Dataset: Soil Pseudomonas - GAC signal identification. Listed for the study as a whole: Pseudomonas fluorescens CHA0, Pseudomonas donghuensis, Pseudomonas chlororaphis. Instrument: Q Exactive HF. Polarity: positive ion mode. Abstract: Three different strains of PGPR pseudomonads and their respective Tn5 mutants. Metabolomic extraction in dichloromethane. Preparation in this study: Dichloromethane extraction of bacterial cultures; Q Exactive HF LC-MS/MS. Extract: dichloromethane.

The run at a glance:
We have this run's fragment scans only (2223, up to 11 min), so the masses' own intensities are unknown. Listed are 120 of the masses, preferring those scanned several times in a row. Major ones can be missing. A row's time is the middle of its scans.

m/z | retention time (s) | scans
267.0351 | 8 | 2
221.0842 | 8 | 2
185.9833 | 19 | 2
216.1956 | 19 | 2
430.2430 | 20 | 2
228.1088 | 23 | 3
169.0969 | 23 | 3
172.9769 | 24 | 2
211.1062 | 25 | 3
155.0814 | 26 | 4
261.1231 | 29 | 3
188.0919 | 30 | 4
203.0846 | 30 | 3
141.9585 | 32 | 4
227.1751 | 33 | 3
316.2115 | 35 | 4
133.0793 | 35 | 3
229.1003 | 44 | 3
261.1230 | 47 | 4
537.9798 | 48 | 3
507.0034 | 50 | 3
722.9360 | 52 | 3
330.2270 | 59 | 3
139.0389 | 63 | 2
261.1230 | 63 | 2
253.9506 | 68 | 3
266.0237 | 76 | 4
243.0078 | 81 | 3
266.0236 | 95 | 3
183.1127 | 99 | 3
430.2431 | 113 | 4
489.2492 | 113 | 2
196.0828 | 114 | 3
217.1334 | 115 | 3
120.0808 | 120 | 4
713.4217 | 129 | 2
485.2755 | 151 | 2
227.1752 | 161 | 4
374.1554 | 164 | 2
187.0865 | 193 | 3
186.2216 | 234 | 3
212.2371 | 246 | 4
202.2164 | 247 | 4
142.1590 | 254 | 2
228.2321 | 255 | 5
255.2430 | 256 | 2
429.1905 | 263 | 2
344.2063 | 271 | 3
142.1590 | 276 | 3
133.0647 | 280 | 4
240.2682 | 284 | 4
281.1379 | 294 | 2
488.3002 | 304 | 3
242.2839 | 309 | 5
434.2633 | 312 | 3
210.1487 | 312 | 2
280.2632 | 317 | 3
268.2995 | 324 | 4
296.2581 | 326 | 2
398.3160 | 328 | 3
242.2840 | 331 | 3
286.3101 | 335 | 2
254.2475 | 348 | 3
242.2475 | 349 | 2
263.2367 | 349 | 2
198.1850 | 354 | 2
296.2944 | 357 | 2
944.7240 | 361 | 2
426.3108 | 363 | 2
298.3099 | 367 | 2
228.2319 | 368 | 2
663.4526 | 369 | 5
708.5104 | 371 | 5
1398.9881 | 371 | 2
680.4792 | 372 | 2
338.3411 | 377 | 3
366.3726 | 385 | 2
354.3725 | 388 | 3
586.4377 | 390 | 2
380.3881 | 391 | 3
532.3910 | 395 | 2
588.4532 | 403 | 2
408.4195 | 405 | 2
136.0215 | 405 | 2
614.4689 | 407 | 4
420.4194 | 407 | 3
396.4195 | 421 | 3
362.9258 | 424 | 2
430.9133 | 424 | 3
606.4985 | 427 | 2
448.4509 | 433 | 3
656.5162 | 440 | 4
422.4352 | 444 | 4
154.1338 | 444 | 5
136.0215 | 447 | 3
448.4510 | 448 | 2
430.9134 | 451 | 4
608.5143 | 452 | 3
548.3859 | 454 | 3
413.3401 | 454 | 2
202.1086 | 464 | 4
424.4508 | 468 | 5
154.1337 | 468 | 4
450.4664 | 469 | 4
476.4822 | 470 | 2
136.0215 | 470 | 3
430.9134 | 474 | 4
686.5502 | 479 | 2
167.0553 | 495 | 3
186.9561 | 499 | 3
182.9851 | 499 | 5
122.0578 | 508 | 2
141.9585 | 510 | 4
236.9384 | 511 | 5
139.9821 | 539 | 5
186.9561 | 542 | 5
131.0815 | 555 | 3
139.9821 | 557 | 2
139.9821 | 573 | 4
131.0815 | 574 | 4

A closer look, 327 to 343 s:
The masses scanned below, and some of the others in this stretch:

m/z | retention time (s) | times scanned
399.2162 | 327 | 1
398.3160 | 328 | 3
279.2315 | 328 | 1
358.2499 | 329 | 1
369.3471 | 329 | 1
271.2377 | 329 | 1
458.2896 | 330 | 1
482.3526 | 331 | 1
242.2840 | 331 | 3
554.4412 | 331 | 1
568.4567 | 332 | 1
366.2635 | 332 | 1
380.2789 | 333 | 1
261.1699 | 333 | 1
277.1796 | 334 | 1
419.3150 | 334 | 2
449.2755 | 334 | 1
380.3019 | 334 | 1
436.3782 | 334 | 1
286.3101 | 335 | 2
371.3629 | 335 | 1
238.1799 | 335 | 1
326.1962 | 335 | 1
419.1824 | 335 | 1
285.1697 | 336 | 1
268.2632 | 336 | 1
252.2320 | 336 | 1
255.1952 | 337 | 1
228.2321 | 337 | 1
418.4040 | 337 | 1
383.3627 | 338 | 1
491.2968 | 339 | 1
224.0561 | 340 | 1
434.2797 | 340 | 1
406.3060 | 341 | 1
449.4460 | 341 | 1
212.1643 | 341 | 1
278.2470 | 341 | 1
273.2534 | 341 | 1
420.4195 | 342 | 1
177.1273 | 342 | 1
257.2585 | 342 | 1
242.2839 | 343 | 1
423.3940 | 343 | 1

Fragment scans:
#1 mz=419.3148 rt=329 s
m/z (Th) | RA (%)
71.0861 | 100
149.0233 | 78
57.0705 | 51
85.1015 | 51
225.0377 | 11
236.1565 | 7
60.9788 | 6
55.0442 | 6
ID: Likely formula C26H42O4 ([M+H]+, ion C26H43O4+). Estimated probability 0.97. Likely class: Benzene and substituted derivatives.
Peak assignments:
  57.0705: C4H9+
  71.0861: C5H11+
  85.1015: C6H13+
  149.0233: C8H5O3+

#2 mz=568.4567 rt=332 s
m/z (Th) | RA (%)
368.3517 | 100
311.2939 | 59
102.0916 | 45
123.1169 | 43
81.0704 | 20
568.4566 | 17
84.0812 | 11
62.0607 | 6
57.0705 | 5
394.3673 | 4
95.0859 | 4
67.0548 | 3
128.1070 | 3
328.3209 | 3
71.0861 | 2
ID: Composition C33H62NO6+; not identified further. Estimated probability 0.99. Likely class: Fatty Acyls.
Peak assignments:
  57.0705: C4H9+
  62.0607: C2H8NO+
  81.0704: C6H9+
  84.0812: C5H10N+
  95.0859: C7H11+
  102.0916: C5H12NO+
  123.1169: C9H15+
  311.2939: C20H39O2+
  368.3517: C23H46NO2+
  394.3673: C25H48NO2+
  568.4566: precursor

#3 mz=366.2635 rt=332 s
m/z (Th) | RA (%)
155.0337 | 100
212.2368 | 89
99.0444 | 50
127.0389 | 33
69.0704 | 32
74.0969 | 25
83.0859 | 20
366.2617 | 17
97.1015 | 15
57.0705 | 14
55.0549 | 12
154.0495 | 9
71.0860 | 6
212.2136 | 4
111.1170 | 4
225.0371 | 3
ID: Composition C21H36NO4+; not identified further. Estimated probability 0.94.
Peak assignments:
  55.0549: C4H7+
  57.0705: C4H9+
  69.0704: C5H9+
  71.0860: C5H11+
  74.0969: C4H12N+
  83.0859: C6H11+
  97.1015: C7H13+
  99.0444: C5H7O2+
  127.0389: C6H7O3+
  154.0495: C7H8NO3+
  155.0337: C7H7O4+
  212.2368: C14H30N+
  366.2617: precursor

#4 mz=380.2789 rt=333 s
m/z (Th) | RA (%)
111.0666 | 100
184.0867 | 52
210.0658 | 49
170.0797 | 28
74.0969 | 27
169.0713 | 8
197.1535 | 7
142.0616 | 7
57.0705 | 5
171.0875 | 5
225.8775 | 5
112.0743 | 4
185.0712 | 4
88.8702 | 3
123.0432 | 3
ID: Low-mass fragments fit 171.0875 C6H11N4O2+, 142.0616 C5H8N3O2+, 111.0666 C4H7N4+, 74.0969 C4H12N+.

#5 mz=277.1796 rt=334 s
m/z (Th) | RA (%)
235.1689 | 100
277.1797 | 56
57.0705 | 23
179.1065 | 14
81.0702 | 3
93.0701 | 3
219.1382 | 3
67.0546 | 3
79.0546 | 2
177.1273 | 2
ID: Tentatively (2,6-ditert-butyl-4-formylphenyl) acetate, CC(=O)Oc1c(C(C)(C)C)cc(C=O)cc1C(C)(C)C or a related isomer (C17H24O3, [M+H]+). Estimated probability 0.50.
Structure candidates for C17H24O3 [M+H]+, most likely first:
  (2,6-ditert-butyl-4-formylphenyl) acetate, CC(=O)Oc1c(C(C)(C)C)cc(C=O)cc1C(C)(C)C: 38%
  (2,4-ditert-butyl-6-formylphenyl) acetate, CC(=O)Oc1c(C=O)cc(C(C)(C)C)cc1C(C)(C)C: 5%
  (3,6-ditert-butyl-2-formylphenyl) acetate, CC(=O)Oc1c(C(C)(C)C)ccc(C(C)(C)C)c1C=O: 3%
  CC(=O)OC=C1C=C(C(C)(C)C)C(=O)C(C(C)(C)C)=C1: 3%
  other: 51%
Peak assignments:
  57.0705: C4H9+
  179.1065: C11H15O2+ (C6H10O lost)
  235.1689: C15H23O2+ (C2H2O lost)
  277.1797: precursor

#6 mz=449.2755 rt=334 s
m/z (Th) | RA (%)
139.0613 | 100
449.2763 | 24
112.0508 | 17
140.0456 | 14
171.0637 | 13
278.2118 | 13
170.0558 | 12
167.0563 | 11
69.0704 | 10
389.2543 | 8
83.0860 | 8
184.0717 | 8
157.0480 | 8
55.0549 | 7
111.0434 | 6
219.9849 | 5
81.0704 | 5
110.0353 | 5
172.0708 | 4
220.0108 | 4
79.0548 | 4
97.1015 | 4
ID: Low-mass fragments fit 170.0558 C6H8N3O3+, 167.0563 C6H7N4O2+, 140.0456 C5H6N3O2+, 139.0613 C5H7N4O+, 112.0508 C4H6N3O+, 83.0860 C6H11+, 69.0704 C5H9+. Tentative formulas, best first: C23H37N4O5+ 0.27.

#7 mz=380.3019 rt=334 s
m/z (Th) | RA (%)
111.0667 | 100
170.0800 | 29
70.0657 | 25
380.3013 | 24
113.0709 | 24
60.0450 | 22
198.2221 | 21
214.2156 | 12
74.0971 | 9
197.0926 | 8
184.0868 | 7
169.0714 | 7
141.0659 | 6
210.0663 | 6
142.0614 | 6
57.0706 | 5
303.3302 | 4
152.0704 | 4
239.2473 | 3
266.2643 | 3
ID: Low-mass fragments fit 142.0614 C5H8N3O2+, 141.0659 C6H9N2O2+, 113.0709 C5H9N2O+, 111.0667 C4H7N4+. Tentative formulas, best first: C20H38N5O2+ 0.26.

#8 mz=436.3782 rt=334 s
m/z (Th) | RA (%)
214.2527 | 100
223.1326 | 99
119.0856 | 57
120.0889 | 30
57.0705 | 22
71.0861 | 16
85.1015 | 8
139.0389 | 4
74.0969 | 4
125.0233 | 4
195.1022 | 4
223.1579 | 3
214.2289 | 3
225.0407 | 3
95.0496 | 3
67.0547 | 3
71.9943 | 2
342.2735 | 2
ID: Tentative composition C27H50NO3+. Estimated probability 0.79.
Peak assignments:
  57.0705: C4H9+
  71.0861: C5H11+
  74.0969: C4H12N+
  85.1015: C6H13+
  119.0856: C9H11+
  125.0233: C6H5O3+
  139.0389: C7H7O3+
  214.2527: C14H32N+
  223.1326: C13H19O3+

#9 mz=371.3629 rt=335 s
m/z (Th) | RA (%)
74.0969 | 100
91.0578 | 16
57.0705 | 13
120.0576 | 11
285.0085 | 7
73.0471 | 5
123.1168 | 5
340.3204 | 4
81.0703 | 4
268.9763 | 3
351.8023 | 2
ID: Tentative composition C22H47N2O2+. Estimated probability 0.78.
Peak assignments:
  57.0705: C4H9+
  74.0969: C4H12N+
  123.1168: C9H15+
  340.3204: C21H42NO2+ (CH5N lost)

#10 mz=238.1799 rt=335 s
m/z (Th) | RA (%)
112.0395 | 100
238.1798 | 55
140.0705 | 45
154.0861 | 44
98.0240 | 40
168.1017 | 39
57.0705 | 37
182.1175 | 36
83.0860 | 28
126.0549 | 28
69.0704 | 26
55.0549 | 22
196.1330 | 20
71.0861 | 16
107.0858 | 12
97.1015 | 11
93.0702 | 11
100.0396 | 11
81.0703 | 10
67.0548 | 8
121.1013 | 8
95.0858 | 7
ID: Composition C14H24NO2+; not identified further. Estimated probability 0.96.
Peak assignments:
  55.0549: C4H7+
  57.0705: C4H9+
  67.0548: C5H7+
  69.0704: C5H9+
  71.0861: C5H11+
  81.0703: C6H9+
  83.0860: C6H11+
  93.0702: C7H9+
  95.0858: C7H11+
  97.1015: C7H13+
  98.0240: C4H4NO2+
  100.0396: C4H6NO2+
  107.0858: C8H11+
  112.0395: C5H6NO2+
  121.1013: C9H13+
  126.0549: C6H8NO2+
  140.0705: C7H10NO2+ (C7H14 lost)
  154.0861: C8H12NO2+ (C6H12 lost)
  168.1017: C9H14NO2+ (C5H10 lost)
  182.1175: C10H16NO2+ (C4H8 lost)
  196.1330: C11H18NO2+ (C3H6 lost)
  238.1798: precursor

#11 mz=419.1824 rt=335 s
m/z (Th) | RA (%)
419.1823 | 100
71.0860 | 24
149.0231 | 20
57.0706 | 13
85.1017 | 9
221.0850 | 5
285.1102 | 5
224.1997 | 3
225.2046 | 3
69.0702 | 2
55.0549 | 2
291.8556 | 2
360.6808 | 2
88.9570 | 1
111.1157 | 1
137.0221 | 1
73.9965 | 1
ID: Tentative composition C24H28NaO5+. This ion alone may not settle the call. Estimated probability 0.89.
Peak assignments:
  55.0549: C4H7+
  57.0706: C4H9+
  69.0702: C5H9+
  71.0860: C5H11+
  85.1017: C6H13+
  149.0231: C8H5O3+
  285.1102: C15H18NaO4+
  419.1823: precursor

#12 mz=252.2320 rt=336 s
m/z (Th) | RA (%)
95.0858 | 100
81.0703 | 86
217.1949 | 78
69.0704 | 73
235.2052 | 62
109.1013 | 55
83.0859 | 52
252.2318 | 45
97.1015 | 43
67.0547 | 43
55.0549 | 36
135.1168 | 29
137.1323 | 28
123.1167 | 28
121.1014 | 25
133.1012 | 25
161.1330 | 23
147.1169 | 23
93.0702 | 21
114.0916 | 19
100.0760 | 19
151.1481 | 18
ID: Tentatively the lipid FA 16:2 amide (C16H29NO, [M+H]+). Estimated probability 0.54.
Peak assignments:
  55.0549: C4H7+
  67.0547: C5H7+
  69.0704: C5H9+
  81.0703: C6H9+
  83.0859: C6H11+
  93.0702: C7H9+
  95.0858: C7H11+
  97.1015: C7H13+
  100.0760: C5H10NO+
  109.1013: C8H13+
  114.0916: C6H12NO+
  121.1014: C9H13+
  123.1167: C9H15+
  133.1012: C10H13+
  135.1168: C10H15+
  137.1323: C10H17+
  151.1481: C11H19+
  217.1949: C16H25+ (H2O + NH3 lost)
  235.2052: C16H27O+ (NH3 lost)
  252.2318: precursor

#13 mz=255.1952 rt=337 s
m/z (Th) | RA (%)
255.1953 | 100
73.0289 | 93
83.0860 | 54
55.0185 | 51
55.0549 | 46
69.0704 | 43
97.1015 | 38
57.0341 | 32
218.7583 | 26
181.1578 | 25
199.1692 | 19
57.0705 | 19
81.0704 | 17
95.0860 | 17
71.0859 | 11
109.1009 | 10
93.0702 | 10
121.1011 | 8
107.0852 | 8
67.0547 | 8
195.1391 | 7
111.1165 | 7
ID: Likely the lipid MG 12:1 (C15H28O4, [M+H-H2O]+). Estimated probability 0.77.
Peak assignments:
  55.0185: C3H3O+
  55.0549: C4H7+
  57.0341: C3H5O+
  57.0705: C4H9+
  67.0547: C5H7+
  69.0704: C5H9+
  71.0859: C5H11+
  73.0289: C3H5O2+
  81.0704: C6H9+
  83.0860: C6H11+
  93.0702: C7H9+
  95.0860: C7H11+
  97.1015: C7H13+
  107.0852: C8H11+
  109.1009: C8H13+
  111.1165: C8H15+
  121.1011: C9H13+
  195.1391: C12H19O2+ (C3H8O lost)
  199.1692: C12H23O2+ (C3H4O lost)
  255.1953: precursor

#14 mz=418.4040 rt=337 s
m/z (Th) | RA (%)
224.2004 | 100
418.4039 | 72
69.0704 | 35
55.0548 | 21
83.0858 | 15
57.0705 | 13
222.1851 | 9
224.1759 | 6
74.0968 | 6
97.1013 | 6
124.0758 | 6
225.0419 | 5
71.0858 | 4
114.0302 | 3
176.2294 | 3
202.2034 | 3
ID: Composition C28H52NO+; not identified further. Estimated probability 0.99.
Peak assignments:
  55.0548: C4H7+
  57.0705: C4H9+
  69.0704: C5H9+
  71.0858: C5H11+
  74.0968: C4H12N+
  83.0858: C6H11+
  97.1013: C7H13+
  124.0758: C7H10NO+
  222.1851: C14H24NO+
  224.2004: C14H26NO+
  418.4039: precursor

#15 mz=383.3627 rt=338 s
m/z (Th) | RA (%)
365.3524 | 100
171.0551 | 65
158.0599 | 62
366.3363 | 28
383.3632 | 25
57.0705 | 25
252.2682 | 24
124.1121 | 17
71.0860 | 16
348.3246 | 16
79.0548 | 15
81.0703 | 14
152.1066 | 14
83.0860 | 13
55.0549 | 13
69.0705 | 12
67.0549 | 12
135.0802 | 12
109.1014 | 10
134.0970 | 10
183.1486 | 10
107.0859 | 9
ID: Likely formula C23H46N2O2 ([M+H]+, ion C23H47N2O2+). Estimated probability 0.80.
Peak assignments:
  55.0549: C4H7+
  57.0705: C4H9+
  67.0549: C5H7+
  69.0705: C5H9+
  71.0860: C5H11+
  79.0548: C6H7+
  81.0703: C6H9+
  83.0860: C6H11+
  107.0859: C8H11+
  109.1014: C8H13+
  124.1121: C8H14N+
  134.0970: C9H12N+
  135.0802: C9H11O+
  152.1066: C9H14NO+
  183.1486: C10H19N2O+
  252.2682: C17H34N+
  365.3524: C23H45N2O+ (H2O lost)
  366.3363: C23H44NO2+ (NH3 lost)
  383.3632: precursor

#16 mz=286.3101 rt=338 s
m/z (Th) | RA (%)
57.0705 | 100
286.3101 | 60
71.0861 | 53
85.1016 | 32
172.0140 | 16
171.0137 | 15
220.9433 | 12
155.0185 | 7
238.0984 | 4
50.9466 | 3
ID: Composition C18H40NO+; not identified further. Estimated probability 1.00.
Peak assignments:
  57.0705: C4H9+
  71.0861: C5H11+
  85.1016: C6H13+
  286.3101: precursor

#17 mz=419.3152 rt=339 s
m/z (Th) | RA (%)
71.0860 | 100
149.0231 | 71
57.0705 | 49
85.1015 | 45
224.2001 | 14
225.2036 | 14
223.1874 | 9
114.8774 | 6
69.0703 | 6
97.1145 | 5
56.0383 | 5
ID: Likely formula C26H42O4 ([M+H]+, ion C26H43O4+). Estimated probability 0.95. Likely class: Benzene and substituted derivatives.
Peak assignments:
  57.0705: C4H9+
  69.0703: C5H9+
  71.0860: C5H11+
  85.1015: C6H13+
  149.0231: C8H5O3+

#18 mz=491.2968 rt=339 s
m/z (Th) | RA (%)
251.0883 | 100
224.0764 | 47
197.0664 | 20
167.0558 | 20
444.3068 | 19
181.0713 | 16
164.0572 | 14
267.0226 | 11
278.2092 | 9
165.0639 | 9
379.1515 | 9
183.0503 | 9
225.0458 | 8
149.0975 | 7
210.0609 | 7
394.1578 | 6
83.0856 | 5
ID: Low-mass fragments fit 164.0572 C6H6N5O+, 83.0856 C6H11+.

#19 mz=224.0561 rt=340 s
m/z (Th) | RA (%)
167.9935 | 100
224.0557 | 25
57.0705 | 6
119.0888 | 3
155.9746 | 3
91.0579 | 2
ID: Likely formula C11H13NS2 ([M+H]+, ion C11H14NS2+). Estimated probability 0.94.
Structure candidates for C11H13NS2 [M+H]+, most likely first:
  Butylcaptax, CCCCSc1nc2ccccc2s1: 24%
  2-tert-butylsulfanyl-1,3-benzothiazole, CC(C)(C)Sc1nc2ccccc2s1: 7%
  2-(2-methylpropylsulfanyl)-1,3-benzothiazole, CC(C)CSc1nc2ccccc2s1: 5%
  other: 64%
Peak assignments:
  57.0705: C4H9+
  167.9935: C7H6NS2+ (C4H8 lost)
  224.0557: precursor

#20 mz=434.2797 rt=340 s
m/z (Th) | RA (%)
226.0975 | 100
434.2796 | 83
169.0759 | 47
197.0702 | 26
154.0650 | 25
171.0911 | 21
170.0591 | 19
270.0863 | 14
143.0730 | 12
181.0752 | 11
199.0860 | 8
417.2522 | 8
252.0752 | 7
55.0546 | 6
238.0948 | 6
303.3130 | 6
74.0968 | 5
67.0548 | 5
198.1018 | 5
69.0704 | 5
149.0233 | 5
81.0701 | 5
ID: Likely formula C27H35N3O2 ([M+H]+, ion C27H36N3O2+). Estimated probability 0.71.
Peak assignments:
  55.0546: C4H7+
  67.0548: C5H7+
  69.0704: C5H9+
  74.0968: C4H12N+
  81.0701: C6H9+
  143.0730: C10H9N+•
  154.0650: C11H8N+
  169.0759: C11H9N2+
  171.0911: C11H11N2+
  181.0752: C12H9N2+
  197.0702: C12H9N2O+
  198.1018: C12H12N3+
  199.0860: C12H11N2O+
  226.0975: C13H12N3O+
  434.2796: precursor

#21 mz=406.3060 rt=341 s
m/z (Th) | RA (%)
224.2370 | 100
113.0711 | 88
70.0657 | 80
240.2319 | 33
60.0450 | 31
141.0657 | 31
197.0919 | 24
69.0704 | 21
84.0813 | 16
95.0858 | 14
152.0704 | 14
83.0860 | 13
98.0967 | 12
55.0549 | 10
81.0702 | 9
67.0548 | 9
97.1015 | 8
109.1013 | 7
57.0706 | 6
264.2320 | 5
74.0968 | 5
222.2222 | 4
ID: Tentative formulas, best first: C23H40N3O3+ 0.50. Top candidate: [M+H]+ of C23H39N3O3. Assuming C23H40N3O3+: peaks explained: 264.2320 C17H30NO+, 240.2319 C15H30NO+, 224.2370 C15H30N+, 222.2222 C15H28N+, 197.0919 C9H13N2O3+, 152.0704 C8H10NO2+, 141.0657 C6H9N2O2+, 113.0711 C5H9N2O+, 109.1013 C8H13+, 98.0967 C6H12N+, 97.1015 C7H13+, 95.0858 C7H11+, 84.0813 C5H10N+, 83.0860 C6H11+, 81.0702 C6H9+, 74.0968 C4H12N+, 70.0657 C4H8N+, 69.0704 C5H9+, 67.0548 C5H7+, 60.0450 C2H6NO+, 57.0706 C4H9+, 55.0549 C4H7+.

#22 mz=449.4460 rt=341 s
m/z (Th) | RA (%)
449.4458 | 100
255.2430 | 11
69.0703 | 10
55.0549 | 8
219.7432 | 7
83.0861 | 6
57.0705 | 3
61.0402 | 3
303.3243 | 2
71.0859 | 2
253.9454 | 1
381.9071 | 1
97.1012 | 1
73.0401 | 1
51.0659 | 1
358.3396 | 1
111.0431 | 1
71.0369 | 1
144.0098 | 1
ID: Low-mass fragments fit 97.1012 C7H13+, 83.0861 C6H11+, 73.0401 C2H5N2O+, 71.0859 C5H11+, 69.0703 C5H9+.

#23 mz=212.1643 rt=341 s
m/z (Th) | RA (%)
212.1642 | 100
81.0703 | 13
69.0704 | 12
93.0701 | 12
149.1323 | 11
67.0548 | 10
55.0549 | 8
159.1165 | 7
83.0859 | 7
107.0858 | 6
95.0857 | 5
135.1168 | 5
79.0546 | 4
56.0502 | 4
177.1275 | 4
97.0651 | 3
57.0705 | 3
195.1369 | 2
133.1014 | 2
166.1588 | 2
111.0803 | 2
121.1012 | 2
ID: Composition C12H22NO2+; not identified further. Estimated probability 1.00.
Structure candidates, most likely first:
  12-amino-12-oxododecanoic acid, NC(=O)CCCCCCCCCCC(=O)O as [M+H-H2O]+ (in silico): 6%
  azacyclotridecane-2,13-dione, O=C1CCCCCCCCCCC(=O)N1 as [M+H]+: 6%
  other: 88%
Peak assignments:
  55.0549: C4H7+
  56.0502: C3H6N+
  57.0705: C4H9+
  67.0548: C5H7+
  69.0704: C5H9+
  79.0546: C6H7+
  81.0703: C6H9+
  83.0859: C6H11+
  93.0701: C7H9+
  95.0857: C7H11+
  97.0651: C6H9O+
  107.0858: C8H11+
  111.0803: C7H11O+
  121.1012: C9H13+ (C3H9NO2 lost)
  133.1014: C10H13+
  135.1168: C10H15+ (C2H7NO2 lost)
  149.1323: C11H17+ (CH5NO2 lost)
  159.1165: C12H15+ (2 H2O + NH3 lost)
  166.1588: C11H20N+ (CH2O2 lost)
  177.1275: C12H17O+ (H2O + NH3 lost)
  212.1642: precursor

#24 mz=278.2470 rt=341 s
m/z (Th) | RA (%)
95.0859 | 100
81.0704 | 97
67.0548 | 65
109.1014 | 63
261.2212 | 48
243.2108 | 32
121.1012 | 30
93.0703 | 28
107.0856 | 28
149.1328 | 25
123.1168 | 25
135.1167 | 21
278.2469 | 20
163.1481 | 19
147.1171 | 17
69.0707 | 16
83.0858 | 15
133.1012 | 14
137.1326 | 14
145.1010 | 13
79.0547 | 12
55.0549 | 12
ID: Composition C18H32NO+; not identified further. Estimated probability 0.98. Likely class: Fatty Acyls.
Peak assignments:
  55.0549: C4H7+
  67.0548: C5H7+
  69.0707: C5H9+
  79.0547: C6H7+
  81.0704: C6H9+
  83.0858: C6H11+
  93.0703: C7H9+
  95.0859: C7H11+
  107.0856: C8H11+
  109.1014: C8H13+
  121.1012: C9H13+
  123.1168: C9H15+
  133.1012: C10H13+
  135.1167: C10H15+
  137.1326: C10H17+
  145.1010: C11H13+
  147.1171: C11H15+
  149.1328: C11H17+
  163.1481: C12H19+
  243.2108: C18H27+ (H2O + NH3 lost)
  261.2212: C18H29O+ (NH3 lost)
  278.2469: precursor

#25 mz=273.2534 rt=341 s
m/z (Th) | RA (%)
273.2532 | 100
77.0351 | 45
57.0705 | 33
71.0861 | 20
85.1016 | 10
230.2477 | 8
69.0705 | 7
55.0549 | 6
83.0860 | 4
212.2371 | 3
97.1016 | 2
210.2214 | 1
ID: Composition C15H33N2O2+; not identified further. Estimated probability 1.00.
Peak assignments:
  55.0549: C4H7+
  57.0705: C4H9+
  69.0705: C5H9+
  71.0861: C5H11+
  83.0860: C6H11+
  85.1016: C6H13+
  97.1016: C7H13+
  212.2371: C14H30N+ (CH3NO2 lost)
  230.2477: C14H32NO+ (HNCO lost)
  273.2532: precursor

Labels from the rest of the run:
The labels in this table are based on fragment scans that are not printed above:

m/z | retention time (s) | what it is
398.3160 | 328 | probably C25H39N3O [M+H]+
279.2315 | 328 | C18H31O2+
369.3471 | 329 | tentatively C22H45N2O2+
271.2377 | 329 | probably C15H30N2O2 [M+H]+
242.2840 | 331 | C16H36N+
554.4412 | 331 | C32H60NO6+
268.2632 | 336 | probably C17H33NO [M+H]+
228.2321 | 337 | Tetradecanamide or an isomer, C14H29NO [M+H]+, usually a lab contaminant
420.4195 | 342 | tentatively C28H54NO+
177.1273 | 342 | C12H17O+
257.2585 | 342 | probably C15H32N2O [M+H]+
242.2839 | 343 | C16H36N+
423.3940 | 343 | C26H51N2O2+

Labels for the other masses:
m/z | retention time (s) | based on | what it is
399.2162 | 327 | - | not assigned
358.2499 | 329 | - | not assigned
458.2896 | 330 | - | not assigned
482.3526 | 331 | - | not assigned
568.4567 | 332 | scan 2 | C33H62NO6+
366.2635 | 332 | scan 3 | C21H36NO4+
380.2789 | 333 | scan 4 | not assigned
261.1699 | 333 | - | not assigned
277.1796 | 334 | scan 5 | tentatively (2,6-ditert-butyl-4-formylphenyl) acetate or an isomer, C17H24O3 [M+H]+, usually a lab contaminant
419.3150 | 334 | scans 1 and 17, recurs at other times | probably C26H42O4 [M+H]+ (perhaps background, or a peak's tail)
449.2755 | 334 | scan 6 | not assigned
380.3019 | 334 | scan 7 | not assigned
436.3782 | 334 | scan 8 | tentatively C27H50NO3+
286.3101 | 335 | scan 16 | C18H40NO+
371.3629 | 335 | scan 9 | tentatively C22H47N2O2+
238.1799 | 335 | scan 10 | C14H24NO2+
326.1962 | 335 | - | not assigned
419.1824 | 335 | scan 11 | tentatively C24H28NaO5+
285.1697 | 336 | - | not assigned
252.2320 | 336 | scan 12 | tentatively FA 16:2 amide, C16H29NO [M+H]+
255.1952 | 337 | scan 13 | likely MG 12:1, C15H28O4 [M+H-H2O]+
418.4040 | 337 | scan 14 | C28H52NO+
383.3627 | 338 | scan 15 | probably C23H46N2O2 [M+H]+
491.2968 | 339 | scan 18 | not assigned
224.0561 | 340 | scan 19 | probably C11H13NS2 [M+H]+
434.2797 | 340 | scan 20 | probably C27H35N3O2 [M+H]+
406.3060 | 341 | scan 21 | not assigned
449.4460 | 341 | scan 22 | not assigned
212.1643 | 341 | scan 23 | C12H22NO2+
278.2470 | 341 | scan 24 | C18H32NO+
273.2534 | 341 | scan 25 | C15H33N2O2+